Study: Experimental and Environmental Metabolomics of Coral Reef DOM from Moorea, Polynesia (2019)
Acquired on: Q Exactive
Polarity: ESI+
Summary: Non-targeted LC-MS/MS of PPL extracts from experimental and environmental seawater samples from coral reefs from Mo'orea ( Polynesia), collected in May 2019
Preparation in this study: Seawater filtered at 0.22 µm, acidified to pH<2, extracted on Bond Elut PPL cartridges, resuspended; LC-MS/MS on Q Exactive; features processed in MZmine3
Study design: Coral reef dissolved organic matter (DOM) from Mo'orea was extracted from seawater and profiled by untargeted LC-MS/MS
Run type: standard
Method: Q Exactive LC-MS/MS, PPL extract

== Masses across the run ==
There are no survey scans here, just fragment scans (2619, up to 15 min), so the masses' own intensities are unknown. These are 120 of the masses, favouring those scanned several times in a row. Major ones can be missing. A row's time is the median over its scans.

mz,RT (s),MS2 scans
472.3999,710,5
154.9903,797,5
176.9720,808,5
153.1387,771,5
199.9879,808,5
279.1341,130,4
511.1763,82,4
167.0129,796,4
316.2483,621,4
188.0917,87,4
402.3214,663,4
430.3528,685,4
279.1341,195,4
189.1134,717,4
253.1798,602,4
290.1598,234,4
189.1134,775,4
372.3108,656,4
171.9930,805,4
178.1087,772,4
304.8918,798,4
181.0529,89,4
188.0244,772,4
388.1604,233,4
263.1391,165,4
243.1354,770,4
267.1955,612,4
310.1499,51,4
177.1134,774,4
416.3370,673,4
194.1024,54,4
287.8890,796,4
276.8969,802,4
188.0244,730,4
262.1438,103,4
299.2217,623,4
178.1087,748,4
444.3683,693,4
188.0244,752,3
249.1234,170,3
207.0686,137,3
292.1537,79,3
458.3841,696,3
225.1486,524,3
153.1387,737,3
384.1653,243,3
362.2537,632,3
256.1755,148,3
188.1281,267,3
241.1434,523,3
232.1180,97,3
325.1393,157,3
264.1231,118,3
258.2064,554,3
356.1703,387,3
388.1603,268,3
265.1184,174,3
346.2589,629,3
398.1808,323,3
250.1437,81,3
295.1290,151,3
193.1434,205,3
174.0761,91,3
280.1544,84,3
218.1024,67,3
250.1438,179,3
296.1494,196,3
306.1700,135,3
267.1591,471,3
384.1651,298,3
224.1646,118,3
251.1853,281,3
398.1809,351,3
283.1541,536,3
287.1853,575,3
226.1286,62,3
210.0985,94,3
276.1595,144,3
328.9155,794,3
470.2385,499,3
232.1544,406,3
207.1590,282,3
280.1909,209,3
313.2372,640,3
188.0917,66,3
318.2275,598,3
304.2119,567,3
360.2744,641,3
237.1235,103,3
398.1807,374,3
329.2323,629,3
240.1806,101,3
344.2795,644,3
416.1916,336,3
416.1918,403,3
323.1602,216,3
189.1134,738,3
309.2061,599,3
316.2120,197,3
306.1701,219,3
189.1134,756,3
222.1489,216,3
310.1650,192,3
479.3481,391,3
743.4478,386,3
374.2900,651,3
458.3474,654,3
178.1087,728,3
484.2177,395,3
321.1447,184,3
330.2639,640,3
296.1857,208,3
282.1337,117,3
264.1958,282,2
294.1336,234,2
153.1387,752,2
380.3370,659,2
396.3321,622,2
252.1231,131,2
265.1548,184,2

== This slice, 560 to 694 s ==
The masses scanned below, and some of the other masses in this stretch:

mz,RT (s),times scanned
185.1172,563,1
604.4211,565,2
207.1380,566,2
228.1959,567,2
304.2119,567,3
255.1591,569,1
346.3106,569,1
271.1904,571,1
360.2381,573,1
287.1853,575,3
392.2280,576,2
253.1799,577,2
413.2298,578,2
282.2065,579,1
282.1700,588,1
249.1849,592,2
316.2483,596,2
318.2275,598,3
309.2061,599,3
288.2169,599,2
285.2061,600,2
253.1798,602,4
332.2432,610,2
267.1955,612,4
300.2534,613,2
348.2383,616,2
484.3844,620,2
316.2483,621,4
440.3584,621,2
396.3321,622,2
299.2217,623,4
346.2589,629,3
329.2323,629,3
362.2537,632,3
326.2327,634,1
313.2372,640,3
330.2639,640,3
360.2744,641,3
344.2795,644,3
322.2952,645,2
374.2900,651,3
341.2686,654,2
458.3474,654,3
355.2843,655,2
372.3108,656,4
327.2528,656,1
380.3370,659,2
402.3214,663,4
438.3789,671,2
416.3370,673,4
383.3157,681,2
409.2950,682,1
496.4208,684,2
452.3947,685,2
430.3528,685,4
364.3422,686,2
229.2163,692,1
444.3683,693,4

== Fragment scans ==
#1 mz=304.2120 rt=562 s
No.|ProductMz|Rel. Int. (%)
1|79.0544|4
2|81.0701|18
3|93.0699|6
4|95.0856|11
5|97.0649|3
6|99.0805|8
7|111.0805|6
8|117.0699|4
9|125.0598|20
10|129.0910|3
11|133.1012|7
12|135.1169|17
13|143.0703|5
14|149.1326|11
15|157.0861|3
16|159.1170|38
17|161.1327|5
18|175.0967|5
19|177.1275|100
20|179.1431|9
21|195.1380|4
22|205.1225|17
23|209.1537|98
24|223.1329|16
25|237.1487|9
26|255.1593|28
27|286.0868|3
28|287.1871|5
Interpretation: The ion is C15H30NO5+. Confidence 1.00.
Peak assignments: m/z 255.1593 C14H23O4+ | m/z 237.1487 C14H21O3+ | m/z 223.1329 C13H19O3+ | m/z 209.1537 C13H21O2+ | m/z 205.1225 C13H17O2+ | m/z 195.1380 C12H19O2+ | m/z 179.1431 C12H19O+ | m/z 177.1275 C12H17O+ | m/z 175.0967 C8H15O4+ | m/z 161.1327 C12H17+ | m/z 159.1170 C12H15+ | m/z 149.1326 C11H17+ | m/z 143.0703 C7H11O3+ | m/z 135.1169 C10H15+ | m/z 133.1012 C10H13+ | m/z 125.0598 C7H9O2+ | m/z 111.0805 C7H11O+ | m/z 99.0805 C6H11O+ | m/z 95.0856 C7H11+ | m/z 93.0699 C7H9+ | m/z 81.0701 C6H9+

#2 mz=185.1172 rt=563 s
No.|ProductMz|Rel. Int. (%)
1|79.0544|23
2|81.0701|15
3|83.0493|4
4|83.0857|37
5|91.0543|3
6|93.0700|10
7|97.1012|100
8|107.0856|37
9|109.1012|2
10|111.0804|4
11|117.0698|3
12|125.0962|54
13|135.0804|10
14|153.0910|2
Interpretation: Tentatively COC(=O)CCCCCCCC(=O)O (C10H18O4, [M+H-H2O]+). Confidence 0.60.
Chance of each structure for C10H18O4 [M+H-H2O]+: COC(=O)CCCCCCCC(=O)O (60%) | Sebacic acid, O=C(O)CCCCCCCCC(=O)O (6%) | something else (34%)
Peak assignments: m/z 135.0804 C9H11O+ | m/z 125.0962 C8H13O+ | m/z 111.0804 C7H11O+ | m/z 107.0856 C8H11+ | m/z 97.1012 C7H13+ | m/z 93.0700 C7H9+ | m/z 83.0857 C6H11+ | m/z 81.0701 C6H9+ | m/z 79.0544 C6H7+

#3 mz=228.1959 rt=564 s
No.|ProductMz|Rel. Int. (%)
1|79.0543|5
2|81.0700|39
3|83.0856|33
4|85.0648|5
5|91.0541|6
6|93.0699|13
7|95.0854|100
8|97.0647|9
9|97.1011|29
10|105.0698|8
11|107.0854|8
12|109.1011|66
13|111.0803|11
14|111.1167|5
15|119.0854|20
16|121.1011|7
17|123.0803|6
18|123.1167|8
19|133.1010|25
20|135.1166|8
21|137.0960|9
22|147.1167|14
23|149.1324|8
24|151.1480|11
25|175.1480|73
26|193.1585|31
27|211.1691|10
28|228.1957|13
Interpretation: The ion is C13H26NO2+. Confidence 1.00. Class: Fatty Acyls.
Peak assignments: m/z 228.1957 C13H26NO2+ precursor | m/z 211.1691 C13H23O2+ | m/z 193.1585 C13H21O+ | m/z 175.1480 C13H19+ | m/z 151.1480 C11H19+ | m/z 149.1324 C11H17+ | m/z 147.1167 C11H15+ | m/z 135.1166 C10H15+ | m/z 133.1010 C10H13+ | m/z 123.1167 C9H15+ | m/z 123.0803 C8H11O+ | m/z 121.1011 C9H13+ | m/z 119.0854 C9H11+ | m/z 111.1167 C8H15+ | m/z 111.0803 C7H11O+ | m/z 109.1011 C8H13+ | m/z 107.0854 C8H11+ | m/z 105.0698 C8H9+ | m/z 97.1011 C7H13+ | m/z 97.0647 C6H9O+ | m/z 95.0854 C7H11+ | m/z 93.0699 C7H9+ | m/z 91.0541 C7H7+ | m/z 85.0648 C5H9O+ | m/z 83.0856 C6H11+ | m/z 81.0700 C6H9+ | m/z 79.0543 C6H7+

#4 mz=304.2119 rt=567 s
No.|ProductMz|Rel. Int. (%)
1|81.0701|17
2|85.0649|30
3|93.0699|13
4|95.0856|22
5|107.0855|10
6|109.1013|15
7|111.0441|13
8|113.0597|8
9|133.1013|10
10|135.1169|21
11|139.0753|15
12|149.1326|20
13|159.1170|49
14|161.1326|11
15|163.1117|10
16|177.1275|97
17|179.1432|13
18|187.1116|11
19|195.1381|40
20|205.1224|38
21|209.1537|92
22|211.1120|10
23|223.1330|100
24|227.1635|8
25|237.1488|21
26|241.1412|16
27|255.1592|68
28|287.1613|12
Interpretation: C15H30NO5+; most likely C15H26O5 as [M+NH4]+. No structure assigned. Confidence 0.97.
Peak assignments: m/z 255.1592 C14H23O4+ | m/z 237.1488 C14H21O3+ | m/z 227.1635 C13H23O3+ | m/z 223.1330 C13H19O3+ | m/z 209.1537 C13H21O2+ | m/z 205.1224 C13H17O2+ | m/z 195.1381 C12H19O2+ | m/z 187.1116 C13H15O+ | m/z 179.1432 C12H19O+ | m/z 177.1275 C12H17O+ | m/z 163.1117 C11H15O+ | m/z 161.1326 C12H17+ | m/z 159.1170 C12H15+ | m/z 149.1326 C11H17+ | m/z 139.0753 C8H11O2+ | m/z 135.1169 C10H15+ | m/z 133.1013 C10H13+ | m/z 113.0597 C6H9O2+ | m/z 111.0441 C6H7O2+ | m/z 109.1013 C8H13+ | m/z 107.0855 C8H11+ | m/z 95.0856 C7H11+ | m/z 93.0699 C7H9+ | m/z 85.0649 C5H9O+ | m/z 81.0701 C6H9+

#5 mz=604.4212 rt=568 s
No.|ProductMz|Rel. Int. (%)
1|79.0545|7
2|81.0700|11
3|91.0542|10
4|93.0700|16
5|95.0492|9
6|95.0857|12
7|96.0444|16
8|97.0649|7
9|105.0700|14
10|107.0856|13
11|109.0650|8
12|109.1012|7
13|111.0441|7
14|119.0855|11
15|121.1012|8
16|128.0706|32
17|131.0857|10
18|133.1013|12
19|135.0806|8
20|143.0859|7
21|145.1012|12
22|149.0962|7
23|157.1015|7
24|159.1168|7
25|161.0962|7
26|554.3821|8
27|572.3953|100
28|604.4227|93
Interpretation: The ion is C35H58NO7+. Confidence 0.99.
Peak assignments: m/z 604.4227 C35H58NO7+ precursor | m/z 572.3953 C34H54NO6+ | m/z 161.0962 C11H13O+ | m/z 159.1168 C12H15+ | m/z 157.1015 C12H13+ | m/z 149.0962 C10H13O+ | m/z 145.1012 C11H13+ | m/z 143.0859 C11H11+ | m/z 135.0806 C9H11O+ | m/z 133.1013 C10H13+ | m/z 131.0857 C10H11+ | m/z 128.0706 C6H10NO2+ | m/z 121.1012 C9H13+ | m/z 119.0855 C9H11+ | m/z 111.0441 C6H7O2+ | m/z 109.1012 C8H13+ | m/z 109.0650 C7H9O+ | m/z 107.0856 C8H11+ | m/z 105.0700 C8H9+ | m/z 97.0649 C6H9O+ | m/z 96.0444 C5H6NO+ | m/z 95.0857 C7H11+ | m/z 95.0492 C6H7O+ | m/z 93.0700 C7H9+ | m/z 91.0542 C7H7+ | m/z 81.0700 C6H9+ | m/z 79.0545 C6H7+

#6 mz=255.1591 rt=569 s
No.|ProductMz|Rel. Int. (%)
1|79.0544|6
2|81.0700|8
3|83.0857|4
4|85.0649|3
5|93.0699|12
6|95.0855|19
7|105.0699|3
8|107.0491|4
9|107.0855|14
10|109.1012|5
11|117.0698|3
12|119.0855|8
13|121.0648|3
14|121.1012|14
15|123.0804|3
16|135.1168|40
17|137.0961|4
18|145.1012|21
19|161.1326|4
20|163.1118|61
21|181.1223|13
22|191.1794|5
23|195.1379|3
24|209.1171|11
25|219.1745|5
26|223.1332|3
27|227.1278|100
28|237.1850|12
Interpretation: C14H23O4+; most likely C14H22O4 as [M+H]+. No structure assigned. Confidence 0.98.
Peak assignments: m/z 227.1278 C12H19O4+ | m/z 209.1171 C12H17O3+ | m/z 181.1223 C11H17O2+ | m/z 163.1118 C11H15O+ | m/z 161.1326 C12H17+ | m/z 145.1012 C11H13+ | m/z 135.1168 C10H15+ | m/z 121.1012 C9H13+ | m/z 119.0855 C9H11+ | m/z 109.1012 C8H13+ | m/z 107.0855 C8H11+ | m/z 95.0855 C7H11+ | m/z 93.0699 C7H9+ | m/z 83.0857 C6H11+ | m/z 81.0700 C6H9+ | m/z 79.0544 C6H7+

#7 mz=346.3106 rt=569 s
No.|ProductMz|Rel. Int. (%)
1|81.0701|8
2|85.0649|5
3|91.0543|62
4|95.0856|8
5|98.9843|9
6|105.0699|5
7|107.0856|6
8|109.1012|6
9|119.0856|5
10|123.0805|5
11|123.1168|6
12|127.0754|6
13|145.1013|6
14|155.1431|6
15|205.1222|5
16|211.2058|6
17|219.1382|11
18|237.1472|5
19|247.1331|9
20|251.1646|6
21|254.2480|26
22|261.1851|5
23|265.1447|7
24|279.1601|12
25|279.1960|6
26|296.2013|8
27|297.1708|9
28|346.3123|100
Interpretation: The ion is C23H40NO+. Confidence 0.96.
Peak assignments: m/z 346.3123 C23H40NO+ precursor | m/z 254.2480 C16H32NO+ | m/z 211.2058 C14H27O+ | m/z 155.1431 C10H19O+ | m/z 145.1013 C11H13+ | m/z 123.1168 C9H15+ | m/z 123.0805 C8H11O+ | m/z 119.0856 C9H11+ | m/z 109.1012 C8H13+ | m/z 107.0856 C8H11+ | m/z 105.0699 C8H9+ | m/z 95.0856 C7H11+ | m/z 91.0543 C7H7+ | m/z 85.0649 C5H9O+ | m/z 81.0701 C6H9+

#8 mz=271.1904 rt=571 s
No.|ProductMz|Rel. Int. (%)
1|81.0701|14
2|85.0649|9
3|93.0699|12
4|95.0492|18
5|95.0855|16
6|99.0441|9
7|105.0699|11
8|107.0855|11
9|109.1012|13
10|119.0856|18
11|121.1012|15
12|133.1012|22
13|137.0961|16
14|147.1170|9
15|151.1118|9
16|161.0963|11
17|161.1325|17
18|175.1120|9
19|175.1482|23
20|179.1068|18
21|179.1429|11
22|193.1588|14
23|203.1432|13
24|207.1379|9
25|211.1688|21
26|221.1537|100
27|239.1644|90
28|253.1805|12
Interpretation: C15H27O4+; most likely C15H26O4 as [M+H]+. No structure assigned. Confidence 0.97.
Peak assignments: m/z 253.1805 C15H25O3+ | m/z 239.1644 C14H23O3+ | m/z 221.1537 C14H21O2+ | m/z 211.1688 C13H23O2+ | m/z 207.1379 C13H19O2+ | m/z 203.1432 C14H19O+ | m/z 193.1588 C13H21O+ | m/z 179.1429 C12H19O+ | m/z 175.1482 C13H19+ | m/z 175.1120 C12H15O+ | m/z 161.1325 C12H17+ | m/z 151.1118 C10H15O+ | m/z 147.1170 C11H15+ | m/z 137.0961 C9H13O+ | m/z 133.1012 C10H13+ | m/z 121.1012 C9H13+ | m/z 119.0856 C9H11+ | m/z 109.1012 C8H13+ | m/z 107.0855 C8H11+ | m/z 105.0699 C8H9+ | m/z 99.0441 C5H7O2+ | m/z 95.0855 C7H11+ | m/z 95.0492 C6H7O+ | m/z 93.0699 C7H9+ | m/z 85.0649 C5H9O+ | m/z 81.0701 C6H9+

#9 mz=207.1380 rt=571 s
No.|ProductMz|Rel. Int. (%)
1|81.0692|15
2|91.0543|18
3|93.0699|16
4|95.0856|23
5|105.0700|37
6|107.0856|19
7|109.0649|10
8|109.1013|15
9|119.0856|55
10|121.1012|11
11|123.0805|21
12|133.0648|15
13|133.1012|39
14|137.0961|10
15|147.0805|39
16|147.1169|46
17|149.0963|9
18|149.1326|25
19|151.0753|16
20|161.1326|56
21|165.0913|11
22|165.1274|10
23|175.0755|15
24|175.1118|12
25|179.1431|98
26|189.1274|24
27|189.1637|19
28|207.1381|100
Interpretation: The ion is C13H19O2+. Confidence 1.00.
Peak assignments: m/z 207.1381 C13H19O2+ precursor | m/z 189.1274 C13H17O+ | m/z 179.1431 C12H19O+ | m/z 175.1118 C12H15O+ | m/z 165.1274 C11H17O+ | m/z 165.0913 C10H13O2+ | m/z 161.1326 C12H17+ | m/z 151.0753 C9H11O2+ | m/z 149.1326 C11H17+ | m/z 149.0963 C10H13O+ | m/z 147.1169 C11H15+ | m/z 147.0805 C10H11O+ | m/z 137.0961 C9H13O+ | m/z 133.1012 C10H13+ | m/z 133.0648 C9H9O+ | m/z 123.0805 C8H11O+ | m/z 121.1012 C9H13+ | m/z 119.0856 C9H11+ | m/z 109.1013 C8H13+ | m/z 109.0649 C7H9O+ | m/z 107.0856 C8H11+ | m/z 105.0700 C8H9+ | m/z 95.0856 C7H11+ | m/z 93.0699 C7H9+ | m/z 91.0543 C7H7+ | m/z 81.0692 C6H9+

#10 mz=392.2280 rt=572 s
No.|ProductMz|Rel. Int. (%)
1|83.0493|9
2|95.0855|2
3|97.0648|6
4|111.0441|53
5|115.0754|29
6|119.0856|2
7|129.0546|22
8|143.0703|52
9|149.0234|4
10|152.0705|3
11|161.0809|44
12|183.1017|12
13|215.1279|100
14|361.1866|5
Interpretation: C18H34NO8+; most likely C18H30O8 as [M+NH4]+. No structure assigned. Confidence 0.99.
Chance of each structure for C18H30O8 [M+NH4]+: COC(=O)CCCCC(=O)OCCCCOC(=O)CCCCC(=O)OC (27%) | something else (73%)
Peak assignments: m/z 361.1866 C17H29O8+ | m/z 215.1279 C11H19O4+ | m/z 183.1017 C10H15O3+ | m/z 161.0809 C7H13O4+ | m/z 143.0703 C7H11O3+ | m/z 129.0546 C6H9O3+ | m/z 115.0754 C6H11O2+ | m/z 111.0441 C6H7O2+ | m/z 97.0648 C6H9O+ | m/z 83.0493 C5H7O+

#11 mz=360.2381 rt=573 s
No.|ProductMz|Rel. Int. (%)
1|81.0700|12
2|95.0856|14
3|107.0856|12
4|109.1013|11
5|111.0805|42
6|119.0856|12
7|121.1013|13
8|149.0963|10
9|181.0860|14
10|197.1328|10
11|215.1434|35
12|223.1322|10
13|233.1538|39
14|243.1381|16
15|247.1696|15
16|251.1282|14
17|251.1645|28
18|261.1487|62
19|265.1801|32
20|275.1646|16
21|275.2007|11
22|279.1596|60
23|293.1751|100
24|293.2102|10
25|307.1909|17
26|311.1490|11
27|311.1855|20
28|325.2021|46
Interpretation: C18H34NO6+; most likely C18H30O6 as [M+NH4]+. No structure assigned. Confidence 1.00.
Peak assignments: m/z 325.2021 C18H29O5+ | m/z 311.1855 C17H27O5+ | m/z 307.1909 C18H27O4+ | m/z 293.1751 C17H25O4+ | m/z 279.1596 C16H23O4+ | m/z 275.1646 C17H23O3+ | m/z 265.1801 C16H25O3+ | m/z 261.1487 C16H21O3+ | m/z 251.1645 C15H23O3+ | m/z 247.1696 C16H23O2+ | m/z 243.1381 C16H19O2+ | m/z 233.1538 C15H21O2+ | m/z 215.1434 C15H19O+ | m/z 197.1328 C15H17+ | m/z 181.0860 C10H13O3+ | m/z 149.0963 C10H13O+ | m/z 121.1013 C9H13+ | m/z 119.0856 C9H11+ | m/z 111.0805 C7H11O+ | m/z 109.1013 C8H13+ | m/z 107.0856 C8H11+ | m/z 95.0856 C7H11+ | m/z 81.0700 C6H9+

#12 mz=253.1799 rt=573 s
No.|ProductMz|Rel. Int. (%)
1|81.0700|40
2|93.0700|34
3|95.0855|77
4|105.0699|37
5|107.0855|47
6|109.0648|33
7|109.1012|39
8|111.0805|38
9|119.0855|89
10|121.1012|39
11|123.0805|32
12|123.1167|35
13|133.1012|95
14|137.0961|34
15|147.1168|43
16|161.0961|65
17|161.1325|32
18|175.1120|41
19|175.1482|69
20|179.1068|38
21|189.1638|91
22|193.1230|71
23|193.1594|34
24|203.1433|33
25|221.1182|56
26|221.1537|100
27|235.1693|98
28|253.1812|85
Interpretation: The ion is C15H25O3+. Confidence 1.00.
Peak assignments: m/z 253.1812 C15H25O3+ precursor | m/z 235.1693 C15H23O2+ | m/z 221.1537 C14H21O2+ | m/z 203.1433 C14H19O+ | m/z 193.1594 C13H21O+ | m/z 193.1230 C12H17O2+ | m/z 189.1638 C14H21+ | m/z 179.1068 C11H15O2+ | m/z 175.1482 C13H19+ | m/z 175.1120 C12H15O+ | m/z 161.1325 C12H17+ | m/z 147.1168 C11H15+ | m/z 137.0961 C9H13O+ | m/z 133.1012 C10H13+ | m/z 123.1167 C9H15+ | m/z 123.0805 C8H11O+ | m/z 121.1012 C9H13+ | m/z 119.0855 C9H11+ | m/z 111.0805 C7H11O+ | m/z 109.1012 C8H13+ | m/z 109.0648 C7H9O+ | m/z 107.0855 C8H11+ | m/z 105.0699 C8H9+ | m/z 95.0855 C7H11+ | m/z 93.0700 C7H9+ | m/z 81.0700 C6H9+

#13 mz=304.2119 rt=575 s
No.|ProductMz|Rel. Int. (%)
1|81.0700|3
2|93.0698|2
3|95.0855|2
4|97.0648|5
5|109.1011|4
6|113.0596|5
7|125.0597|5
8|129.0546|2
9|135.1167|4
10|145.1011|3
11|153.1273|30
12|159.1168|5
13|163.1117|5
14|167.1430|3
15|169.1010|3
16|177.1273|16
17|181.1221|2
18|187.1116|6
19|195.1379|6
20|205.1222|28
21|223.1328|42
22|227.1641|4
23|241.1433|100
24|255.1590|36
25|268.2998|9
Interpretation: The ion is C15H30NO5+. Confidence 1.00.
Peak assignments: m/z 255.1590 C14H23O4+ | m/z 241.1433 C13H21O4+ | m/z 223.1328 C13H19O3+ | m/z 205.1222 C13H17O2+ | m/z 195.1379 C12H19O2+ | m/z 187.1116 C13H15O+ | m/z 177.1273 C12H17O+ | m/z 163.1117 C11H15O+ | m/z 159.1168 C12H15+ | m/z 153.1273 C10H17O+ | m/z 125.0597 C7H9O2+ | m/z 113.0596 C6H9O2+ | m/z 109.1011 C8H13+ | m/z 97.0648 C6H9O+

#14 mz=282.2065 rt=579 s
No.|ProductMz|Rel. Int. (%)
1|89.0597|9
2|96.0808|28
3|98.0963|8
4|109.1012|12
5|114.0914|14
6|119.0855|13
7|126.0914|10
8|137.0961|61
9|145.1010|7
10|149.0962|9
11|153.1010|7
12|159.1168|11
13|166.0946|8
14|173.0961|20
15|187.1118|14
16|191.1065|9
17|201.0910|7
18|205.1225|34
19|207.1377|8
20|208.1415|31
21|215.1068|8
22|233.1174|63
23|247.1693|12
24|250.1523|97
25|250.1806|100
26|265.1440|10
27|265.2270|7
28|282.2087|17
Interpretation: Tentative composition C16H28NO3+. Confidence 0.78.
Peak assignments: m/z 282.2087 C16H28NO3+ precursor | m/z 250.1806 C15H24NO2+ | m/z 247.1693 C16H23O2+ | m/z 207.1377 C13H19O2+ | m/z 205.1225 C13H17O2+ | m/z 187.1118 C13H15O+ | m/z 149.0962 C10H13O+ | m/z 145.1010 C11H13+ | m/z 137.0961 C9H13O+ | m/z 126.0914 C7H12NO+ | m/z 119.0855 C9H11+ | m/z 114.0914 C6H12NO+ | m/z 109.1012 C8H13+ | m/z 98.0963 C6H12N+ | m/z 96.0808 C6H10N+

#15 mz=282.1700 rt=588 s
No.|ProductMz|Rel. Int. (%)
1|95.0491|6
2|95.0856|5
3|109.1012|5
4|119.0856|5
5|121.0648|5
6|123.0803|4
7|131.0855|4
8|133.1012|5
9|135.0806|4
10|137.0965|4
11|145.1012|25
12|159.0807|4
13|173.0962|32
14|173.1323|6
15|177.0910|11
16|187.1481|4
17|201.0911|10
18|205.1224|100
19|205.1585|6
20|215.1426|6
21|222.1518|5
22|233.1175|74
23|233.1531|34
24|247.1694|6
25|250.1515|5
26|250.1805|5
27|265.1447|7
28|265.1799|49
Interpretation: C15H24NO4+; most likely C15H20O4 as [M+NH4]+. No structure assigned. Confidence 0.89.
Chance of each structure for C15H20O4 [M+NH4]+: COC(=O)C(C)Cc1ccc(C(C)C(=O)OC)cc1 (52%) | something else (48%)
Peak assignments: m/z 233.1175 C14H17O3+ | m/z 205.1585 C14H21O+ | m/z 205.1224 C13H17O2+ | m/z 201.0911 C13H13O2+ | m/z 177.0910 C11H13O2+ | m/z 173.1323 C13H17+ | m/z 173.0962 C12H13O+ | m/z 145.1012 C11H13+ | m/z 133.1012 C10H13+ | m/z 131.0855 C10H11+ | m/z 123.0803 C8H11O+ | m/z 121.0648 C8H9O+ | m/z 119.0856 C9H11+ | m/z 109.1012 C8H13+ | m/z 95.0856 C7H11+ | m/z 95.0491 C6H7O+

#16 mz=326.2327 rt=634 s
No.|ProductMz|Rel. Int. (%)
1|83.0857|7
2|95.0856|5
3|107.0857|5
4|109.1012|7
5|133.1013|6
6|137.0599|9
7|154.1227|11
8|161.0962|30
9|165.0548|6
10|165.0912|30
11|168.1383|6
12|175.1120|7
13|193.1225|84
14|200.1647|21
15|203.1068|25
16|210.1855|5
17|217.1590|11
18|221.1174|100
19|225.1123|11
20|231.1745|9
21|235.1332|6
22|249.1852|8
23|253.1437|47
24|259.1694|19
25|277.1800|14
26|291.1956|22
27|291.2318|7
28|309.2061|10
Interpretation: The ion is C18H32NO4+. Confidence 0.97.
Peak assignments: m/z 309.2061 C18H29O4+ | m/z 291.1956 C18H27O3+ | m/z 277.1800 C17H25O3+ | m/z 259.1694 C17H23O2+ | m/z 253.1437 C14H21O4+ | m/z 249.1852 C16H25O2+ | m/z 231.1745 C16H23O+ | m/z 225.1123 C12H17O4+ | m/z 217.1590 C15H21O+ | m/z 210.1855 C13H24NO+ | m/z 200.1647 C11H22NO2+ | m/z 193.1225 C12H17O2+ | m/z 175.1120 C12H15O+ | m/z 168.1383 C10H18NO+ | m/z 165.0912 C10H13O2+ | m/z 165.0548 C9H9O3+ | m/z 161.0962 C11H13O+ | m/z 154.1227 C9H16NO+ | m/z 137.0599 C8H9O2+ | m/z 133.1013 C10H13+ | m/z 109.1012 C8H13+ | m/z 107.0857 C8H11+ | m/z 95.0856 C7H11+ | m/z 83.0857 C6H11+

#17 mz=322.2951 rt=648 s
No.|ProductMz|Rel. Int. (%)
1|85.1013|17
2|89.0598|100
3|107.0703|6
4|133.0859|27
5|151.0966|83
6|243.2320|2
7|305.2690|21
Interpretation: Tentatively 2-[2-(2-undecoxyethoxy)ethoxy]ethanol, CCCCCCCCCCCOCCOCCOCCO or a related isomer (C17H36O4, [M+NH4]+). Confidence 0.69. Class: Organooxygen compounds.
Peak assignments: m/z 305.2690 C17H37O4+ | m/z 151.0966 C6H15O4+ | m/z 107.0703 C4H11O3+ | m/z 85.1013 C6H13+

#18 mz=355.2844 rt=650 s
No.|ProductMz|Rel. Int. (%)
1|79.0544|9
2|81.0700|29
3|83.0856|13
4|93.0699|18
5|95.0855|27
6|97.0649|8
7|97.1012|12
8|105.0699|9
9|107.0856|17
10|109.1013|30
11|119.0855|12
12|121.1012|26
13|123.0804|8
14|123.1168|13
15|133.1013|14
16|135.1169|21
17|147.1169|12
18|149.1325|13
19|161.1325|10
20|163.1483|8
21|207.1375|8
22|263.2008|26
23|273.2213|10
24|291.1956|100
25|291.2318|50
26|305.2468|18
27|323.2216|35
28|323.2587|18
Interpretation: C21H39O4+; most likely C21H38O4 as [M+H]+. No structure assigned. Confidence 0.88.
Peak assignments: m/z 323.2587 C20H35O3+ | m/z 305.2468 C20H33O2+ | m/z 291.2318 C19H31O2+ | m/z 273.2213 C19H29O+ | m/z 163.1483 C12H19+ | m/z 161.1325 C12H17+ | m/z 149.1325 C11H17+ | m/z 147.1169 C11H15+ | m/z 135.1169 C10H15+ | m/z 133.1013 C10H13+ | m/z 123.1168 C9H15+ | m/z 123.0804 C8H11O+ | m/z 121.1012 C9H13+ | m/z 119.0855 C9H11+ | m/z 109.1013 C8H13+ | m/z 107.0856 C8H11+ | m/z 105.0699 C8H9+ | m/z 97.1012 C7H13+ | m/z 97.0649 C6H9O+ | m/z 95.0855 C7H11+ | m/z 93.0699 C7H9+ | m/z 83.0856 C6H11+ | m/z 81.0700 C6H9+ | m/z 79.0544 C6H7+

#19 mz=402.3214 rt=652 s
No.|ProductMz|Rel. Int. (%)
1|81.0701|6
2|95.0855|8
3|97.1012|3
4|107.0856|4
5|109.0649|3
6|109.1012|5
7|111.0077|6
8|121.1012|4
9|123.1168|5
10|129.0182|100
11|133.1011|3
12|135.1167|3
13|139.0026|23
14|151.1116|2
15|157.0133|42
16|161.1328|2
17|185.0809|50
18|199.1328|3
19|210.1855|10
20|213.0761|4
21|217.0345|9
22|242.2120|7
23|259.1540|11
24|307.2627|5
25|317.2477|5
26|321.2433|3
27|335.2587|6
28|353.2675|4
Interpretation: C22H44NO5+; most likely C22H40O5 as [M+NH4]+. No structure assigned. Confidence 0.74.
Peak assignments: m/z 335.2587 C21H35O3+ | m/z 317.2477 C21H33O2+ | m/z 307.2627 C20H35O2+ | m/z 259.1540 C13H23O5+ | m/z 242.2120 C14H28NO2+ | m/z 210.1855 C13H24NO+ | m/z 185.0809 C9H13O4+ | m/z 129.0182 C5H5O4+ | m/z 123.1168 C9H15+ | m/z 121.1012 C9H13+ | m/z 111.0077 C5H3O3+ | m/z 109.1012 C8H13+ | m/z 107.0856 C8H11+ | m/z 95.0855 C7H11+ | m/z 81.0701 C6H9+

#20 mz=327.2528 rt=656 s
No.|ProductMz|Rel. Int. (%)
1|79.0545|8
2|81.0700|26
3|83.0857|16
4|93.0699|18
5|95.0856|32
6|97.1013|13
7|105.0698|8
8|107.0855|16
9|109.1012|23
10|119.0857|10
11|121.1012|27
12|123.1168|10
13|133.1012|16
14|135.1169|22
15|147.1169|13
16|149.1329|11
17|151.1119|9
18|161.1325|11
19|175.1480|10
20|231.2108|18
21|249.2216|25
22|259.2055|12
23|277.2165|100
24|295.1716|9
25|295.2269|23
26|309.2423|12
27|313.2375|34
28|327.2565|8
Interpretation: C19H35O4+; most likely C19H34O4 as [M+H]+. No structure assigned. Confidence 0.76. Class: Fatty Acyls.
Peak assignments: m/z 327.2565 C19H35O4+ precursor | m/z 313.2375 C18H33O4+ | m/z 309.2423 C19H33O3+ | m/z 295.2269 C18H31O3+ | m/z 277.2165 C18H29O2+ | m/z 259.2055 C18H27O+ | m/z 249.2216 C17H29O+ | m/z 231.2108 C17H27+ | m/z 175.1480 C13H19+ | m/z 161.1325 C12H17+ | m/z 151.1119 C10H15O+ | m/z 149.1329 C11H17+ | m/z 147.1169 C11H15+ | m/z 135.1169 C10H15+ | m/z 133.1012 C10H13+ | m/z 123.1168 C9H15+ | m/z 121.1012 C9H13+ | m/z 119.0857 C9H11+ | m/z 109.1012 C8H13+ | m/z 107.0855 C8H11+ | m/z 105.0698 C8H9+ | m/z 97.1013 C7H13+ | m/z 95.0856 C7H11+ | m/z 93.0699 C7H9+ | m/z 83.0857 C6H11+ | m/z 81.0700 C6H9+ | m/z 79.0545 C6H7+

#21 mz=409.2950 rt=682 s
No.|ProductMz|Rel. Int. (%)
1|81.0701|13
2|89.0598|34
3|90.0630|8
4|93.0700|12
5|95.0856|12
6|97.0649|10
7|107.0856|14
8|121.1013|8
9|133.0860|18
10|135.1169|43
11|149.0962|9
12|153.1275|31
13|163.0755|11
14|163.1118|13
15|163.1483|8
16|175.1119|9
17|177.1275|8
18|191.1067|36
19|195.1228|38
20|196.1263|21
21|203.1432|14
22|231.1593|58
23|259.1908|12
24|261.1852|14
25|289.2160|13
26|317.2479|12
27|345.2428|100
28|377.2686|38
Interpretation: C24H41O5+; most likely C24H40O5 as [M+H]+. No structure assigned. Confidence 0.90.
Peak assignments: m/z 377.2686 C23H37O4+ | m/z 345.2428 C22H33O3+ | m/z 317.2479 C21H33O2+ | m/z 289.2160 C19H29O2+ | m/z 261.1852 C17H25O2+ | m/z 259.1908 C14H27O4+ | m/z 231.1593 C12H23O4+ | m/z 203.1432 C14H19O+ | m/z 195.1228 C8H19O5+ | m/z 191.1067 C12H15O2+ | m/z 177.1275 C12H17O+ | m/z 175.1119 C12H15O+ | m/z 163.1483 C12H19+ | m/z 163.1118 C11H15O+ | m/z 163.0755 C10H11O2+ | m/z 153.1275 C10H17O+ | m/z 149.0962 C10H13O+ | m/z 135.1169 C10H15+ | m/z 121.1013 C9H13+ | m/z 107.0856 C8H11+ | m/z 97.0649 C6H9O+ | m/z 95.0856 C7H11+ | m/z 93.0700 C7H9+ | m/z 81.0701 C6H9+

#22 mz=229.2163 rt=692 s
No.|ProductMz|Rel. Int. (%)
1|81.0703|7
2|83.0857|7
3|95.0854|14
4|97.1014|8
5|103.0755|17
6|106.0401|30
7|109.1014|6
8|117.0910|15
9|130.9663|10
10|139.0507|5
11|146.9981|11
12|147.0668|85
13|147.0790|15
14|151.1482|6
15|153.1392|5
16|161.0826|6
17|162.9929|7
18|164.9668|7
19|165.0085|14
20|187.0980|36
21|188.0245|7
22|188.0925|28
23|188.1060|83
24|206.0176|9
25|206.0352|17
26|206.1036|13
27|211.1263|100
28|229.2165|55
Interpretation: Tentative composition C14H29O2+. Some main peaks are unassigned, so the spectrum may be mixed.

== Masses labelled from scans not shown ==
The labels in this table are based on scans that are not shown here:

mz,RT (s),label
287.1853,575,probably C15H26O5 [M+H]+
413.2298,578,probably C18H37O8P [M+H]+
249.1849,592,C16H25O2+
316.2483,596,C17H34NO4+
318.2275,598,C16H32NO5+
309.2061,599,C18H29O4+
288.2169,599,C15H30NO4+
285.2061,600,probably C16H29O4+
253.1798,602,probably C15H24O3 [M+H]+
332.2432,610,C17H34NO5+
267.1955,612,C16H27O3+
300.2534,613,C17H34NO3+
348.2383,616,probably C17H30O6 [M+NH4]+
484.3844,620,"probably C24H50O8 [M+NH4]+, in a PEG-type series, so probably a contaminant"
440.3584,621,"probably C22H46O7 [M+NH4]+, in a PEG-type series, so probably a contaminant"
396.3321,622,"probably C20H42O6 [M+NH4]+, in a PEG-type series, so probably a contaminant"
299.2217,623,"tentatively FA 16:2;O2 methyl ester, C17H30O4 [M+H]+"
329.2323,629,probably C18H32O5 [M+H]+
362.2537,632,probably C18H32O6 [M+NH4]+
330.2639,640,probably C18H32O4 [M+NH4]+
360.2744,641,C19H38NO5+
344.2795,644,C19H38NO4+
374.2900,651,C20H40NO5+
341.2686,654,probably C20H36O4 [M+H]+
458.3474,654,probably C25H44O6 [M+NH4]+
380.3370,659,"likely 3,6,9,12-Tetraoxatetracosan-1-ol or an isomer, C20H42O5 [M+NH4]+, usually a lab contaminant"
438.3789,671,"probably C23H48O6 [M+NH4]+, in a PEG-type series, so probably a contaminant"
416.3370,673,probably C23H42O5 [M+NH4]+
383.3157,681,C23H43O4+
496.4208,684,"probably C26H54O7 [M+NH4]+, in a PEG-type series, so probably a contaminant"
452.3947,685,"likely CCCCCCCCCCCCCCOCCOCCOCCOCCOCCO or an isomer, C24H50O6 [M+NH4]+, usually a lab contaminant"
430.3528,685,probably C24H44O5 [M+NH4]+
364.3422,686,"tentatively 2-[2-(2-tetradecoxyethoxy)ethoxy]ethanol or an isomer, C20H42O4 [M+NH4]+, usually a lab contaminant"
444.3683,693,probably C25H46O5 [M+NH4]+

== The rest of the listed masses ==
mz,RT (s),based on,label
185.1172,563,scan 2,"tentatively COC(=O)CCCCCCCC(=O)O, C10H18O4 [M+H-H2O]+"
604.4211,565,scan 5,C35H58NO7+
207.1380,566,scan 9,C13H19O2+
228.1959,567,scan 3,C13H26NO2+
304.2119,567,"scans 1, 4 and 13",probably C15H26O5 [M+NH4]+
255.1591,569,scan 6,probably C14H22O4 [M+H]+
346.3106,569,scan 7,C23H40NO+
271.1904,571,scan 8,probably C15H26O4 [M+H]+
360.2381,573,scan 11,probably C18H30O6 [M+NH4]+
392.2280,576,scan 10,probably C18H30O8 [M+NH4]+
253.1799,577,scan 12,C15H25O3+
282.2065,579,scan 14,tentatively C16H28NO3+
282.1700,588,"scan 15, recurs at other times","probably C15H20O4 [M+NH4]+ (perhaps background, or a peak's tail)"
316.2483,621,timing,probably [M+NH4]+ of the molecule that gives 299.2217 (tentatively FA 16:2;O2 methyl ester)
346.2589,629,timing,probably [M+NH4]+ of the molecule that gives 329.2323 (C18H32O5)
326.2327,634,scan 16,C18H32NO4+
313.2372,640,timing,probably [M+H]+ of the molecule that gives 330.2639 (C18H32O4)
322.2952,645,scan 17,"tentatively 2-[2-(2-undecoxyethoxy)ethoxy]ethanol or an isomer, C17H36O4 [M+NH4]+, usually a lab contaminant"
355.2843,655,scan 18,probably C21H38O4 [M+H]+
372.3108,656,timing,probably [M+NH4]+ of the molecule that gives 355.2843 (C21H38O4)
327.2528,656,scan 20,probably C19H34O4 [M+H]+
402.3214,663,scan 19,probably C22H40O5 [M+NH4]+
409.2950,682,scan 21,probably C24H40O5 [M+H]+
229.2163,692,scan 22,tentatively C14H29O2+ (the spectrum may be mixed)

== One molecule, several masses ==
- At 623 s, 2 masses probably come from one molecule, tentatively FA 16:2;O2 methyl ester (C17H30O4): 299.2217 [M+H]+ and 316.2483 [M+NH4]+.
- At 629 s, 2 masses probably come from one molecule, C18H32O5: 329.2323 [M+H]+ and 346.2589 [M+NH4]+.
- At 640 s, 2 masses probably come from one molecule, C18H32O4: 330.2639 [M+NH4]+ and 313.2372 [M+H]+.
- At 655 s, 2 masses probably come from one molecule, C21H38O4: 355.2843 [M+H]+ and 372.3108 [M+NH4]+.